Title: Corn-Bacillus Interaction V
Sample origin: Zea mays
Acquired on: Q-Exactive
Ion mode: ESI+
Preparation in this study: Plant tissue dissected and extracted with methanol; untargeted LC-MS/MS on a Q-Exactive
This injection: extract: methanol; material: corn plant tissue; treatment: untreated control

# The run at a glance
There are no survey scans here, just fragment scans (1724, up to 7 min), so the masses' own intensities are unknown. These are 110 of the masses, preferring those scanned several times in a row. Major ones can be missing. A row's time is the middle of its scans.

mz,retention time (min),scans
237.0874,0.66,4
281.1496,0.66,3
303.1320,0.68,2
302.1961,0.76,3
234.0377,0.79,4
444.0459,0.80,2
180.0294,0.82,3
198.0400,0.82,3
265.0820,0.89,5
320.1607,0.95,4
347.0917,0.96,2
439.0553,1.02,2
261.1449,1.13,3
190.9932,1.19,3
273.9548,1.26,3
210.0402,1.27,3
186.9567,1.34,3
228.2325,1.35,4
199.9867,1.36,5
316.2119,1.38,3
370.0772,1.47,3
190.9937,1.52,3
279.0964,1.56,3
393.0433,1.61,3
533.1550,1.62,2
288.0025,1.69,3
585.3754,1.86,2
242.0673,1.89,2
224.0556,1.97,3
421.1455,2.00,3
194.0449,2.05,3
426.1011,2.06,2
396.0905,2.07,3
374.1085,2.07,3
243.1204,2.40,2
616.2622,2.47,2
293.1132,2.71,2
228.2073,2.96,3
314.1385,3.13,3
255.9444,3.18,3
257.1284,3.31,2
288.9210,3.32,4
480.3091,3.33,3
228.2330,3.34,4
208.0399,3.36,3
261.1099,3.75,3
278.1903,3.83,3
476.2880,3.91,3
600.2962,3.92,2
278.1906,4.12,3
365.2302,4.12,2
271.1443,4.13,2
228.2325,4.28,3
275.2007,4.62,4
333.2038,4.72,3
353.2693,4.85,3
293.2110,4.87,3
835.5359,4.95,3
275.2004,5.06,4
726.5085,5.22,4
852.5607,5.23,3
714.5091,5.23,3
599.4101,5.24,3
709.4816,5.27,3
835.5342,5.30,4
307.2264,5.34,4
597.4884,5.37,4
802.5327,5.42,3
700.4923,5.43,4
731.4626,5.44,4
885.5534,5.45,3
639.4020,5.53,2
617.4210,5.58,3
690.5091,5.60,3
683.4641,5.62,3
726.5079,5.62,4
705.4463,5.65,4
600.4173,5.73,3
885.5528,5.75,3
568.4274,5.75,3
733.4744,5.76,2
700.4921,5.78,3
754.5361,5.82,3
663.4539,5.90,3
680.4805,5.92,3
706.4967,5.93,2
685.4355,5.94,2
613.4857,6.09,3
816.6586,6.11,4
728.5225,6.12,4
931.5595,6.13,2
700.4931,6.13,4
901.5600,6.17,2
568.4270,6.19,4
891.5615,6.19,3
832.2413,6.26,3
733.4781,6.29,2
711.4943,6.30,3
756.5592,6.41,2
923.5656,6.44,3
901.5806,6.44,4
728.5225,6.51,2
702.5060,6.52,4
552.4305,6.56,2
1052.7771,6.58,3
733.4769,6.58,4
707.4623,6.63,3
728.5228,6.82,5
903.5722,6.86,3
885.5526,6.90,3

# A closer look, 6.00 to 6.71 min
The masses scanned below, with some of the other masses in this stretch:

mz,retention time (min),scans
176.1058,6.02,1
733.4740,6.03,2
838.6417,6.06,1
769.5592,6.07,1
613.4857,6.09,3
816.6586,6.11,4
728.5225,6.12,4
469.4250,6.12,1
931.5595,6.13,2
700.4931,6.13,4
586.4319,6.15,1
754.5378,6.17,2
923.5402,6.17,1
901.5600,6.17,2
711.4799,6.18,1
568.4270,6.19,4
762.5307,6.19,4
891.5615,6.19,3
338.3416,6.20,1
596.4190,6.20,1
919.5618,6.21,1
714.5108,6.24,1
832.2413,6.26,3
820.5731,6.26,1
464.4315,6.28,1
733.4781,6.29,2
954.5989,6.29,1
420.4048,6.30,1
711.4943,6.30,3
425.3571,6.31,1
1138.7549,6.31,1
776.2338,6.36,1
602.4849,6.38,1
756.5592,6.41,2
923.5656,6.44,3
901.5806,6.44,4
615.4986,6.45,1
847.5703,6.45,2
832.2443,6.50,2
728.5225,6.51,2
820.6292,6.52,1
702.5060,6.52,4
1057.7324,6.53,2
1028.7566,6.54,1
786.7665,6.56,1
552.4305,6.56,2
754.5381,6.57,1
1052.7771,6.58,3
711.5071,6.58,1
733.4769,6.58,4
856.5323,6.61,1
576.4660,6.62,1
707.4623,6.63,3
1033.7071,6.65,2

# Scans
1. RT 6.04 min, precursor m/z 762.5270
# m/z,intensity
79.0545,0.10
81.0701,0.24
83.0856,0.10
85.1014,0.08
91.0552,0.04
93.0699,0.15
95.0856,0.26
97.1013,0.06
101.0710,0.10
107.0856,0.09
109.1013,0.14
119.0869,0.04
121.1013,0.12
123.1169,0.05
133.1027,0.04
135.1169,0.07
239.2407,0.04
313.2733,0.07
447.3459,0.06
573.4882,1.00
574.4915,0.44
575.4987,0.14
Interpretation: The ion is C38H78NNaO10P+. Another ion of the same compound would help confirm this. Confidence 0.90.
Peak formulas, by exact mass: m/z 313.2733 C19H37O3+; m/z 135.1169 C10H15+; m/z 123.1169 C9H15+; m/z 121.1013 C9H13+; m/z 109.1013 C8H13+; m/z 107.0856 C8H11+; m/z 97.1013 C7H13+; m/z 95.0856 C7H11+; m/z 93.0699 C7H9+; m/z 91.0552 C7H7+; m/z 85.1014 C6H13+; m/z 83.0856 C6H11+; m/z 81.0701 C6H9+; m/z 79.0545 C6H7+

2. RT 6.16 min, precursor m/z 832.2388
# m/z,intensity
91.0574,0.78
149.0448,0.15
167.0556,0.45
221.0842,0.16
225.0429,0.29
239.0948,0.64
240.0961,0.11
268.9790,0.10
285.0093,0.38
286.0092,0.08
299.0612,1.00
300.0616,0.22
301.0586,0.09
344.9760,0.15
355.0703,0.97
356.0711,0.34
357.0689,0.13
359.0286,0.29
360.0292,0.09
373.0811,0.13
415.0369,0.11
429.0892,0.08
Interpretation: Likely siloxane background ion. Confidence 0.95.

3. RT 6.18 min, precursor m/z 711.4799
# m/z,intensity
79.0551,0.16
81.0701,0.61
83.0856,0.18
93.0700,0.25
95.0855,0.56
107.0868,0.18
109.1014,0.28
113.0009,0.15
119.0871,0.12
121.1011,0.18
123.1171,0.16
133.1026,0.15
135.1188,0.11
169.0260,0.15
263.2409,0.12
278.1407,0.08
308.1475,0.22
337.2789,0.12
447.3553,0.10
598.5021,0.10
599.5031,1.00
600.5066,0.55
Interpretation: Best ion formula, uncertain: C38H71NaO8P+. The selected precursor is its M+2 isotope peak. Confidence 0.55.

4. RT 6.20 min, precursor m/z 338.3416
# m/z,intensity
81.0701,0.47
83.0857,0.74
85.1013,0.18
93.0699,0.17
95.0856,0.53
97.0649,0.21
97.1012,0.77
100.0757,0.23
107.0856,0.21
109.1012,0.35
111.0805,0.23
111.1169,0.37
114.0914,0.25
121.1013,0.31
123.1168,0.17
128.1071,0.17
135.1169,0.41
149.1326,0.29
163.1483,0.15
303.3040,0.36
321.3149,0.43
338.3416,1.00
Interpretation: Likely formula C22H43NO ([M+H]+, ion C22H44NO+). Confidence 0.98.
Peak formulas, by exact mass: m/z 338.3416 precursor; m/z 321.3149 C22H41O+; m/z 303.3040 C22H39+; m/z 163.1483 C12H19+; m/z 149.1326 C11H17+; m/z 135.1169 C10H15+; m/z 128.1071 C7H14NO+; m/z 123.1168 C9H15+; m/z 121.1013 C9H13+; m/z 114.0914 C6H12NO+; m/z 111.1169 C8H15+; m/z 111.0805 C7H11O+; m/z 109.1012 C8H13+; m/z 107.0856 C8H11+; m/z 100.0757 C5H10NO+; m/z 97.1012 C7H13+; m/z 97.0649 C6H9O+; m/z 95.0856 C7H11+; m/z 93.0699 C7H9+; m/z 85.1013 C6H13+; m/z 83.0857 C6H11+; m/z 81.0701 C6H9+

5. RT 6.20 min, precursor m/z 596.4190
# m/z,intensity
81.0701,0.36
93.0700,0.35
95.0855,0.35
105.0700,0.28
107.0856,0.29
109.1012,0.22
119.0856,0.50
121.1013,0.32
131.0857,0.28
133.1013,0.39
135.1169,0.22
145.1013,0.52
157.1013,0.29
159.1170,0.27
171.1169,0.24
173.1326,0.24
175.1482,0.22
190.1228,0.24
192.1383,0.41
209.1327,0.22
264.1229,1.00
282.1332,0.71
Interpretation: Low-mass fragments fit 173.1326 C13H17+, 171.1169 C13H15+, 159.1170 C12H15+, 157.1013 C12H13+, 145.1013 C11H13+, 135.1169 C10H15+, 133.1013 C10H13+, 131.0857 C10H11+, 121.1013 C9H13+, 119.0856 C9H11+, 109.1012 C8H13+, 107.0856 C8H11+, 105.0700 C8H9+, 95.0855 C7H11+, 93.0700 C7H9+, 81.0701 C6H9+. Tentative formulas, best first: C33H58NO8+, score 0.19.

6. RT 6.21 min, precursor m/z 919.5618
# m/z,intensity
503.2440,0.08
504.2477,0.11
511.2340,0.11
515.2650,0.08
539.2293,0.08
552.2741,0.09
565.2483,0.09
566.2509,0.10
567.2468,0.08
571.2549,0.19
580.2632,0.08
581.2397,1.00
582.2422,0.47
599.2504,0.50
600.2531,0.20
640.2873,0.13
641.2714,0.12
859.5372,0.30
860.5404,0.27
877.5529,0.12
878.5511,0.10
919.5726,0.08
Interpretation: Best ion formula, uncertain: C55H75N4O8+. This scan alone may not settle the call. Confidence 0.68.
Peak formulas, by exact mass: m/z 877.5529 C53H73N4O7+; m/z 860.5404 C53H72N4O6+•; m/z 859.5372 C53H71N4O6+; m/z 641.2714 C36H39N3O8+•; m/z 640.2873 C38H42NO8+; m/z 599.2504 C33H35N4O7+; m/z 581.2397 C33H33N4O6+; m/z 580.2632 C31H38N3O8+; m/z 571.2549 C32H35N4O6+; m/z 565.2483 C33H33N4O5+; m/z 539.2293 C31H31N4O5+; m/z 504.2477 C29H34N3O5+

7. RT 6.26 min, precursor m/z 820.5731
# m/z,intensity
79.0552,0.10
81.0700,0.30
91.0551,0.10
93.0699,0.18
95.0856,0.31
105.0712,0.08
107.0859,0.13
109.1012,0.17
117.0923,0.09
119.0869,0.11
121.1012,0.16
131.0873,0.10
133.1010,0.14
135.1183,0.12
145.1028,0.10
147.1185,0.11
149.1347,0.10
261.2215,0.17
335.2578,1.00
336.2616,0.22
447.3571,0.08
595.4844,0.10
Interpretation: Low-mass fragments fit 133.1010 C10H13+, 121.1012 C9H13+, 109.1012 C8H13+, 107.0859 C8H11+, 95.0856 C7H11+, 93.0699 C7H9+, 91.0551 C7H7+, 81.0700 C6H9+, 79.0552 C6H7+.

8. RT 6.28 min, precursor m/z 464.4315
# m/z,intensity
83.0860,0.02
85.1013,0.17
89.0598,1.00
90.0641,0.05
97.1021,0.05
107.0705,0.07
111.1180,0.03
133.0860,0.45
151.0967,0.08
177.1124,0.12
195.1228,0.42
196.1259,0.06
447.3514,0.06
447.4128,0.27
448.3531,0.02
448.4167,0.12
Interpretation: Tentatively 2-[2-[2-(2-octadecoxyethoxy)ethoxy]ethoxy]ethanol, CCCCCCCCCCCCCCCCCCOCCOCCOCCOCCO or a related isomer (C26H54O5, [M+NH4]+). Confidence 0.69.
Peak formulas, by exact mass: m/z 195.1228 C8H19O5+; m/z 151.0967 C6H15O4+; m/z 107.0705 C4H11O3+; m/z 97.1021 C7H13+; m/z 85.1013 C6H13+

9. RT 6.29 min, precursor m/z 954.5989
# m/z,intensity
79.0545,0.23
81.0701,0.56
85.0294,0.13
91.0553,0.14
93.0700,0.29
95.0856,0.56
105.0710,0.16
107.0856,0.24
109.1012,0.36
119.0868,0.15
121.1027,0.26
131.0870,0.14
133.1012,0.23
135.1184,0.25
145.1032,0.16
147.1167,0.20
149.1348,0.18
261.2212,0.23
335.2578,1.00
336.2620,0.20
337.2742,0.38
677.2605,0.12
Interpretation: Low-mass fragments fit 147.1167 C11H15+, 133.1012 C10H13+, 109.1012 C8H13+, 107.0856 C8H11+, 95.0856 C7H11+, 93.0700 C7H9+, 91.0553 C7H7+, 85.0294 C4H5O2+, 81.0701 C6H9+, 79.0545 C6H7+.

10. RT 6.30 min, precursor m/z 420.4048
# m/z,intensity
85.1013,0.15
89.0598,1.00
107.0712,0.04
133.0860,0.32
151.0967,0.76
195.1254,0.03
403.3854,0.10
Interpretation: Tentatively 2-[2-(2-octadecoxyethoxy)ethoxy]ethanol, CCCCCCCCCCCCCCCCCCOCCOCCOCCO or a related isomer (C24H50O4, [M+NH4]+). Confidence 0.66.
Peak formulas, by exact mass: m/z 151.0967 C6H15O4+; m/z 107.0712 C4H11O3+; m/z 85.1013 C6H13+

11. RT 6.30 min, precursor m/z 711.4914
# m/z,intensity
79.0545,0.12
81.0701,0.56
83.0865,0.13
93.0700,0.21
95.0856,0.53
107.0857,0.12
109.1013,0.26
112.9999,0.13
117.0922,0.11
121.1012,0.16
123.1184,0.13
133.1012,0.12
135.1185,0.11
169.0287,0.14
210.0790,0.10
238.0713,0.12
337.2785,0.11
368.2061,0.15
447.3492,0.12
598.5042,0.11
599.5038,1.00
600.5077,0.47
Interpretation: Tentatively CCCCCC=CCC=CCCCCCCCC(=O)OCC(COP(=O)(O)OC)OC(=O)CCCCCCCC=CCC=CCCCCC or a related isomer (C40H71O8P, [M+H]+). Confidence 0.55.
Peak formulas, by exact mass: m/z 599.5038 C39H67O4+; m/z 447.3492 C28H47O4+; m/z 133.1012 C10H13+; m/z 121.1012 C9H13+; m/z 117.0922 C6H13O2+; m/z 112.9999 CH6O4P+; m/z 109.1013 C8H13+; m/z 107.0857 C8H11+; m/z 95.0856 C7H11+; m/z 93.0700 C7H9+; m/z 83.0865 C6H11+; m/z 81.0701 C6H9+; m/z 79.0545 C6H7+

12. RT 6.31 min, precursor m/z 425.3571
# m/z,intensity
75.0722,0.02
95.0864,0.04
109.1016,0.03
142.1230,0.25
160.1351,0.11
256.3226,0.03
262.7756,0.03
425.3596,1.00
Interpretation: Appears at about the same time as scan 10, and the two masses fit one molecule, C24H50O4, as [M+NH4]+ there and [M+Na]+ here. Going by this scan only: Low-mass fragments fit 109.1016 C8H13+, 95.0864 C7H11+.

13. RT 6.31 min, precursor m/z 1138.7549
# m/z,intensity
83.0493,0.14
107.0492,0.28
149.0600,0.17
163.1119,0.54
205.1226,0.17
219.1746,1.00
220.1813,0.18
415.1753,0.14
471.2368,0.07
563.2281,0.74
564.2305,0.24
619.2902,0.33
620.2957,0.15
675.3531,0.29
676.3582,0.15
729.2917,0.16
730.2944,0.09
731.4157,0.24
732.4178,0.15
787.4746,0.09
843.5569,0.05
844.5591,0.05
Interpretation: Best ion formula, uncertain: C69H104NO12+. Confidence 0.55.
Peak formulas, by exact mass: m/z 844.5591 C48H78NO11+; m/z 787.4746 C48H67O9+; m/z 731.4157 C44H59O9+; m/z 729.2917 C41H45O12+; m/z 676.3582 C40H52O9+•; m/z 675.3531 C40H51O9+; m/z 471.2368 C27H35O7+; m/z 415.1753 C23H27O7+; m/z 220.1813 C15H24O+•; m/z 219.1746 C15H23O+; m/z 205.1226 C13H17O2+; m/z 163.1119 C11H15O+; m/z 149.0600 C9H9O2+; m/z 107.0492 C7H7O+; m/z 83.0493 C5H7O+
Candidates for C69H100O12 [M+NH4]+, with the chance of each: 0.11 CC(C)(C)c1cc(CCC(=O)OC(OC(=O)CCc2cc(C(C)(C)C)c(O)c(C(C)(C)C)c2)(OC(=O)CCc2cc(C(C)(C)C)c(O)c(C(C)(C)C)c2)OC(=O)CCc2cc(C(C)(C)C)c(O)c(C(C)(C)C)c2)cc(C(C)(C)C)c1O; 0.09 CC(C)(C)c1cc(CCC(=O)OCC(COC(=O)CCc2cc(C(C)(C)C)c(O)c(C(C)(C)C)c2)(COC(=O)CCc2cc(C(C)(C)C)c(O)c(C(C)(C)C)c2)COC(=O)CCc2cc(C(C)(C)C)c(O)c(C(C)(C)C)c2)ccc1O; 0.80 other

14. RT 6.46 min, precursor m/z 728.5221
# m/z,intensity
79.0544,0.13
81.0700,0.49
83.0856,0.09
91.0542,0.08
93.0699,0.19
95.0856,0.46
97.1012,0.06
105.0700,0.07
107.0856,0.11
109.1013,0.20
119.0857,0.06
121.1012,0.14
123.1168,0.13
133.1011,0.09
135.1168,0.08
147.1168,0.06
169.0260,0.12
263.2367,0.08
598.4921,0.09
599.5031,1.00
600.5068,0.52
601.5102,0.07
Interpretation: [M+NH4]+ of C40H71O8P; probably CCCCCC=CCC=CCCCCCCCC(=O)OCC(COP(=O)(O)OC)OC(=O)CCCCCCCC=CCC=CCCCCC or a near isomer. Confidence 0.72.
Peak formulas, by exact mass: m/z 599.5031 C39H67O4+; m/z 263.2367 C18H31O+; m/z 169.0260 C4H10O5P+; m/z 147.1168 C11H15+; m/z 135.1168 C10H15+; m/z 133.1011 C10H13+; m/z 123.1168 C9H15+; m/z 121.1012 C9H13+; m/z 119.0857 C9H11+; m/z 109.1013 C8H13+; m/z 107.0856 C8H11+; m/z 105.0700 C8H9+; m/z 97.1012 C7H13+; m/z 95.0856 C7H11+; m/z 93.0699 C7H9+; m/z 91.0542 C7H7+; m/z 83.0856 C6H11+; m/z 81.0700 C6H9+; m/z 79.0544 C6H7+

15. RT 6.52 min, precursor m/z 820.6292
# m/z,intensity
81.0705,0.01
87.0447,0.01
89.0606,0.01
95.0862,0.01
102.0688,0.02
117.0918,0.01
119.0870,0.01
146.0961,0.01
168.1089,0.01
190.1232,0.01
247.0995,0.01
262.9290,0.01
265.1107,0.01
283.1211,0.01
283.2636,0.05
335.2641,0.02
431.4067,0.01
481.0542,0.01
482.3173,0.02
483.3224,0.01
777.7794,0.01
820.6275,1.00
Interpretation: Probably HexCer 40:2;O3, C46H87NO9, as [M+Na]+. Another ion of the same compound would help confirm this. Confidence 0.89.
Peak formulas, by exact mass: m/z 820.6275 precursor; m/z 283.2636 C18H35O2+; m/z 283.1211 C17H17NO3+•; m/z 265.1107 C17H15NO2+•; m/z 247.0995 C17H13NO+•; m/z 190.1232 C12H16NO+; m/z 146.0961 C10H12N+; m/z 117.0918 C6H13O2+; m/z 95.0862 C7H11+; m/z 87.0447 C4H7O2+; m/z 81.0705 C6H9+

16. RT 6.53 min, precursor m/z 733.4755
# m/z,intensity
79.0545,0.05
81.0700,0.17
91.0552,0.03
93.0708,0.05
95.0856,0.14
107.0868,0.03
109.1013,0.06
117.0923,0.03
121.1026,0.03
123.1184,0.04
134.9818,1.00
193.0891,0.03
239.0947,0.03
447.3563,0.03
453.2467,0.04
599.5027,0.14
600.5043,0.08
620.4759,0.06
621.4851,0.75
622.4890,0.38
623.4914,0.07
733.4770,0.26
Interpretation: Comes out with scan 14, and the two masses fit one molecule, C40H71O8P, as [M+NH4]+ there and [M+Na]+ here. Tentatively CCCCCC=CCC=CCCCCCCCC(=O)OCC(COP(=O)(O)OC)OC(=O)CCCCCCCC=CCC=CCCCCC or a related isomer (C40H71O8P, [M+Na]+). Confidence 0.60.
Peak formulas, by exact mass: m/z 733.4770 precursor; m/z 134.9818 CH5NaO4P+; m/z 109.1013 C8H13+; m/z 95.0856 C7H11+; m/z 93.0708 C7H9+; m/z 81.0700 C6H9+; m/z 79.0545 C6H7+

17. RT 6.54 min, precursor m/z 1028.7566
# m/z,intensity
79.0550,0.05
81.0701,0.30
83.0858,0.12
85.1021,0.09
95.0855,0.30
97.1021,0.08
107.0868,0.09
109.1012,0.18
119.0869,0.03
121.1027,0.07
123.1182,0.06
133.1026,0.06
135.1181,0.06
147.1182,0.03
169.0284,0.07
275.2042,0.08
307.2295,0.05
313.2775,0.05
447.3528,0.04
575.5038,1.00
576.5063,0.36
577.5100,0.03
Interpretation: Low-mass fragments fit 109.1012 C8H13+, 97.1021 C7H13+, 95.0855 C7H11+, 85.1021 C6H13+, 83.0858 C6H11+, 81.0701 C6H9+.

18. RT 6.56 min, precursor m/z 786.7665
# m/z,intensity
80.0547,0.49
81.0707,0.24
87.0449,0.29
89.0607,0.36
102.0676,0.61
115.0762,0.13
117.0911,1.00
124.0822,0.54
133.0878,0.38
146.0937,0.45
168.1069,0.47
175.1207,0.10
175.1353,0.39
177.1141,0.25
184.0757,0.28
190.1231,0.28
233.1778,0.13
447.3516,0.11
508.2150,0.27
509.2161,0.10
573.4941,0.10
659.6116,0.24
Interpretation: Low-mass fragments fit 115.0762 C6H11O2+, 89.0607 C4H9O2+, 87.0449 C4H7O2+, 81.0707 C6H9+. Possible markers: 89.0607 (polyethylene glycol unit).

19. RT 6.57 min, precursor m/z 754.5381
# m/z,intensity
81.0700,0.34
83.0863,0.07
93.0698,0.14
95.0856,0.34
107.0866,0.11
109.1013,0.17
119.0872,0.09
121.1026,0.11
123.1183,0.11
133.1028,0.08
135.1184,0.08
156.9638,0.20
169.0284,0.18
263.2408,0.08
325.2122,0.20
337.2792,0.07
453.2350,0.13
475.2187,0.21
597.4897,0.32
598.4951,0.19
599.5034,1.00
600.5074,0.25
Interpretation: Likely formula C42H76NO8P ([M+H]+, ion C42H77NO8P+). Confidence 0.89. Class: Glycerophospholipids.
Peak formulas, by exact mass: m/z 599.5034 C39H67O4+; m/z 598.4951 C35H69NO4P+; m/z 325.2122 C15H34O5P+; m/z 109.1013 C8H13+; m/z 107.0866 C8H11+; m/z 95.0856 C7H11+; m/z 93.0698 C7H9+; m/z 83.0863 C6H11+; m/z 81.0700 C6H9+

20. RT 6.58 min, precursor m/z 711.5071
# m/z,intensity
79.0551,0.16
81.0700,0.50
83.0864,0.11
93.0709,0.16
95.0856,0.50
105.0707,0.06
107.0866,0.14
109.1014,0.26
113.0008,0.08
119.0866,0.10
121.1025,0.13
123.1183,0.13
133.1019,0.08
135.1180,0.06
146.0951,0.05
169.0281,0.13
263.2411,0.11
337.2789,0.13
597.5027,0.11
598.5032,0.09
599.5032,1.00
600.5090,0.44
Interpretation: Low-mass fragments fit 135.1180 C10H15+, 133.1019 C10H13+, 119.0866 C9H11+, 109.1014 C8H13+, 107.0866 C8H11+, 105.0707 C8H9+, 95.0856 C7H11+, 93.0709 C7H9+, 83.0864 C6H11+, 81.0700 C6H9+, 79.0551 C6H7+. Tentative formulas, best first: C39H72N2O7P+, score 0.10.

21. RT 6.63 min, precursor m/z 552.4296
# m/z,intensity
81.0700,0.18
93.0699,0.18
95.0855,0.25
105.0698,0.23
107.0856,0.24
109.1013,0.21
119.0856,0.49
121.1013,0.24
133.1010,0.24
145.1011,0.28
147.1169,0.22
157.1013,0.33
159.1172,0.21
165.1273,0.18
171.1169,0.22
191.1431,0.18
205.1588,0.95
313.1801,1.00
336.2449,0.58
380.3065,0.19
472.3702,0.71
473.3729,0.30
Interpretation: Low-mass fragments fit 171.1169 C13H15+, 159.1172 C12H15+, 157.1013 C12H13+, 147.1169 C11H15+, 145.1011 C11H13+, 133.1010 C10H13+, 121.1013 C9H13+, 119.0856 C9H11+, 109.1013 C8H13+, 107.0856 C8H11+, 105.0698 C8H9+, 95.0855 C7H11+, 93.0699 C7H9+, 81.0700 C6H9+.

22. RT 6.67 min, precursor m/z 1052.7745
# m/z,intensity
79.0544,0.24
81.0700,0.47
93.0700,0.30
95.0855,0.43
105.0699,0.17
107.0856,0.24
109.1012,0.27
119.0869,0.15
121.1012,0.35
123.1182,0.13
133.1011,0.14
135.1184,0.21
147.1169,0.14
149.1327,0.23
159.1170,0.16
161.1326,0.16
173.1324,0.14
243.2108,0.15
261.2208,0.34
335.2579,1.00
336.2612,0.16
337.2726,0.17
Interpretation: Low-mass fragments fit 173.1324 C13H17+, 161.1326 C12H17+, 159.1170 C12H15+, 149.1327 C11H17+, 147.1169 C11H15+, 133.1011 C10H13+, 121.1012 C9H13+, 109.1012 C8H13+, 107.0856 C8H11+, 105.0699 C8H9+, 95.0855 C7H11+, 93.0700 C7H9+, 81.0700 C6H9+, 79.0544 C6H7+.

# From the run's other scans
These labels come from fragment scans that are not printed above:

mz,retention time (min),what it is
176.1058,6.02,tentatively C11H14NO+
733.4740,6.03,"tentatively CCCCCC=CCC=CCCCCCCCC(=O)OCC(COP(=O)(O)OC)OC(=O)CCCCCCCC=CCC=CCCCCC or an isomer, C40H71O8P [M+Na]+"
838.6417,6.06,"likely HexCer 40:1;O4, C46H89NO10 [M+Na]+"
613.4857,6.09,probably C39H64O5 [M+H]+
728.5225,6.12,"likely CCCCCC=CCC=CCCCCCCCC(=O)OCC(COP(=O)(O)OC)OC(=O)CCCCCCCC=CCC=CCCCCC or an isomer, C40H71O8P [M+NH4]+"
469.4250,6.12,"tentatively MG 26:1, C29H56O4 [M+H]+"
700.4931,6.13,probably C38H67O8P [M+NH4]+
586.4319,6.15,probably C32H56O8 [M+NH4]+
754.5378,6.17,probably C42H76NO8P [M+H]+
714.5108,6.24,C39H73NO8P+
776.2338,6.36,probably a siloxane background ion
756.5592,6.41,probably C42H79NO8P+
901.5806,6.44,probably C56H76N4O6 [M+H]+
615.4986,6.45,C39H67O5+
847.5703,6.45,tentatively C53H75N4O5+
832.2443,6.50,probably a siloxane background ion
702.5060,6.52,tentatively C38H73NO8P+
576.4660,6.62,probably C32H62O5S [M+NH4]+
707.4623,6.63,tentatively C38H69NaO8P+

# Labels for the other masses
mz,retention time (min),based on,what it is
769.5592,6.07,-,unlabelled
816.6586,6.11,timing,probably [M+H]+ of the molecule that gives 838.6417 (likely HexCer 40:1;O4)
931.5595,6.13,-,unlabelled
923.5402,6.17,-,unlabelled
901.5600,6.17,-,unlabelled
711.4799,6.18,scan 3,perhaps an isotope peak of C38H71NaO8P+
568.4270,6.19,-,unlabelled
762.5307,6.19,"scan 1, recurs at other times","probably C38H78NNaO10P+ (perhaps background, or a peak's tail)"
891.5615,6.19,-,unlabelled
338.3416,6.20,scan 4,probably C22H43NO [M+H]+
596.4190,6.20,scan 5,unlabelled
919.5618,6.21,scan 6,tentatively C55H75N4O8+
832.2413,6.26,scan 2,probably a siloxane background ion
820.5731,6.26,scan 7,unlabelled
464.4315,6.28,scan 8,"tentatively 2-[2-[2-(2-octadecoxyethoxy)ethoxy]ethoxy]ethanol or an isomer, C26H54O5 [M+NH4]+, usually a lab contaminant"
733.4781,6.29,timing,probably [M+Na]+ of the molecule that gives 711.4943 (C40H71O8P)
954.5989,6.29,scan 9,unlabelled
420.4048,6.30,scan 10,"tentatively 2-[2-(2-octadecoxyethoxy)ethoxy]ethanol or an isomer, C24H50O4 [M+NH4]+, usually a lab contaminant"
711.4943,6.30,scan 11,"tentatively CCCCCC=CCC=CCCCCCCCC(=O)OCC(COP(=O)(O)OC)OC(=O)CCCCCCCC=CCC=CCCCCC or an isomer, C40H71O8P [M+H]+"
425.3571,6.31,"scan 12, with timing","probably [M+Na]+ of the molecule that gives 420.4048 (tentatively 2-[2-(2-octadecoxyethoxy)ethoxy]ethanol or an isomer), usually a lab contaminant"
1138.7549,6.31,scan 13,tentatively C69H104NO12+
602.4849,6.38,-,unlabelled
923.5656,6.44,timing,probably [M+Na]+ of the molecule that gives 901.5806 (C56H76N4O6)
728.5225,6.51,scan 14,"likely CCCCCC=CCC=CCCCCCCCC(=O)OCC(COP(=O)(O)OC)OC(=O)CCCCCCCC=CCC=CCCCCC or an isomer, C40H71O8P [M+NH4]+"
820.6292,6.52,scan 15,"likely HexCer 40:2;O3, C46H87NO9 [M+Na]+"
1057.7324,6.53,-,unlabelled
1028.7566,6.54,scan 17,unlabelled
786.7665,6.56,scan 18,unlabelled
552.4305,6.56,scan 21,unlabelled
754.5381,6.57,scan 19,probably C42H76NO8P [M+H]+
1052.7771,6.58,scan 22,unlabelled
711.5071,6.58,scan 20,unlabelled
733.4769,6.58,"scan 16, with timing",probably [M+Na]+ of the molecule that gives 728.5225 (C40H71O8P)
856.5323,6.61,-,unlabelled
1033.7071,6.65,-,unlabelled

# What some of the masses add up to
- At 6.06 min, 2 masses probably come from one molecule, likely HexCer 40:1;O4 (C46H89NO10): 838.6417 [M+Na]+ and 816.6586 [M+H]+.
- At 6.30 min, 2 masses probably come from one molecule, tentatively 2-[2-(2-octadecoxyethoxy)ethoxy]ethanol or an isomer (C24H50O4), usually a lab contaminant: 420.4048 [M+NH4]+ and 425.3571 [M+Na]+.
- At 6.30 min, 2 masses probably come from one molecule, tentatively CCCCCC=CCC=CCCCCCCCC(=O)OCC(COP(=O)(O)OC)OC(=O)CCCCCCCC=CCC=CCCCCC or an isomer (C40H71O8P): 711.4943 [M+H]+ and 733.4781 [M+Na]+.
- At 6.44 min, 2 masses probably come from one molecule, C56H76N4O6: 901.5806 [M+H]+ and 923.5656 [M+Na]+.
- At 6.51 min, 2 masses probably come from one molecule, likely CCCCCC=CCC=CCCCCCCCC(=O)OCC(COP(=O)(O)OC)OC(=O)CCCCCCCC=CCC=CCCCCC or an isomer (C40H71O8P): 728.5225 [M+NH4]+ and 733.4769 [M+Na]+.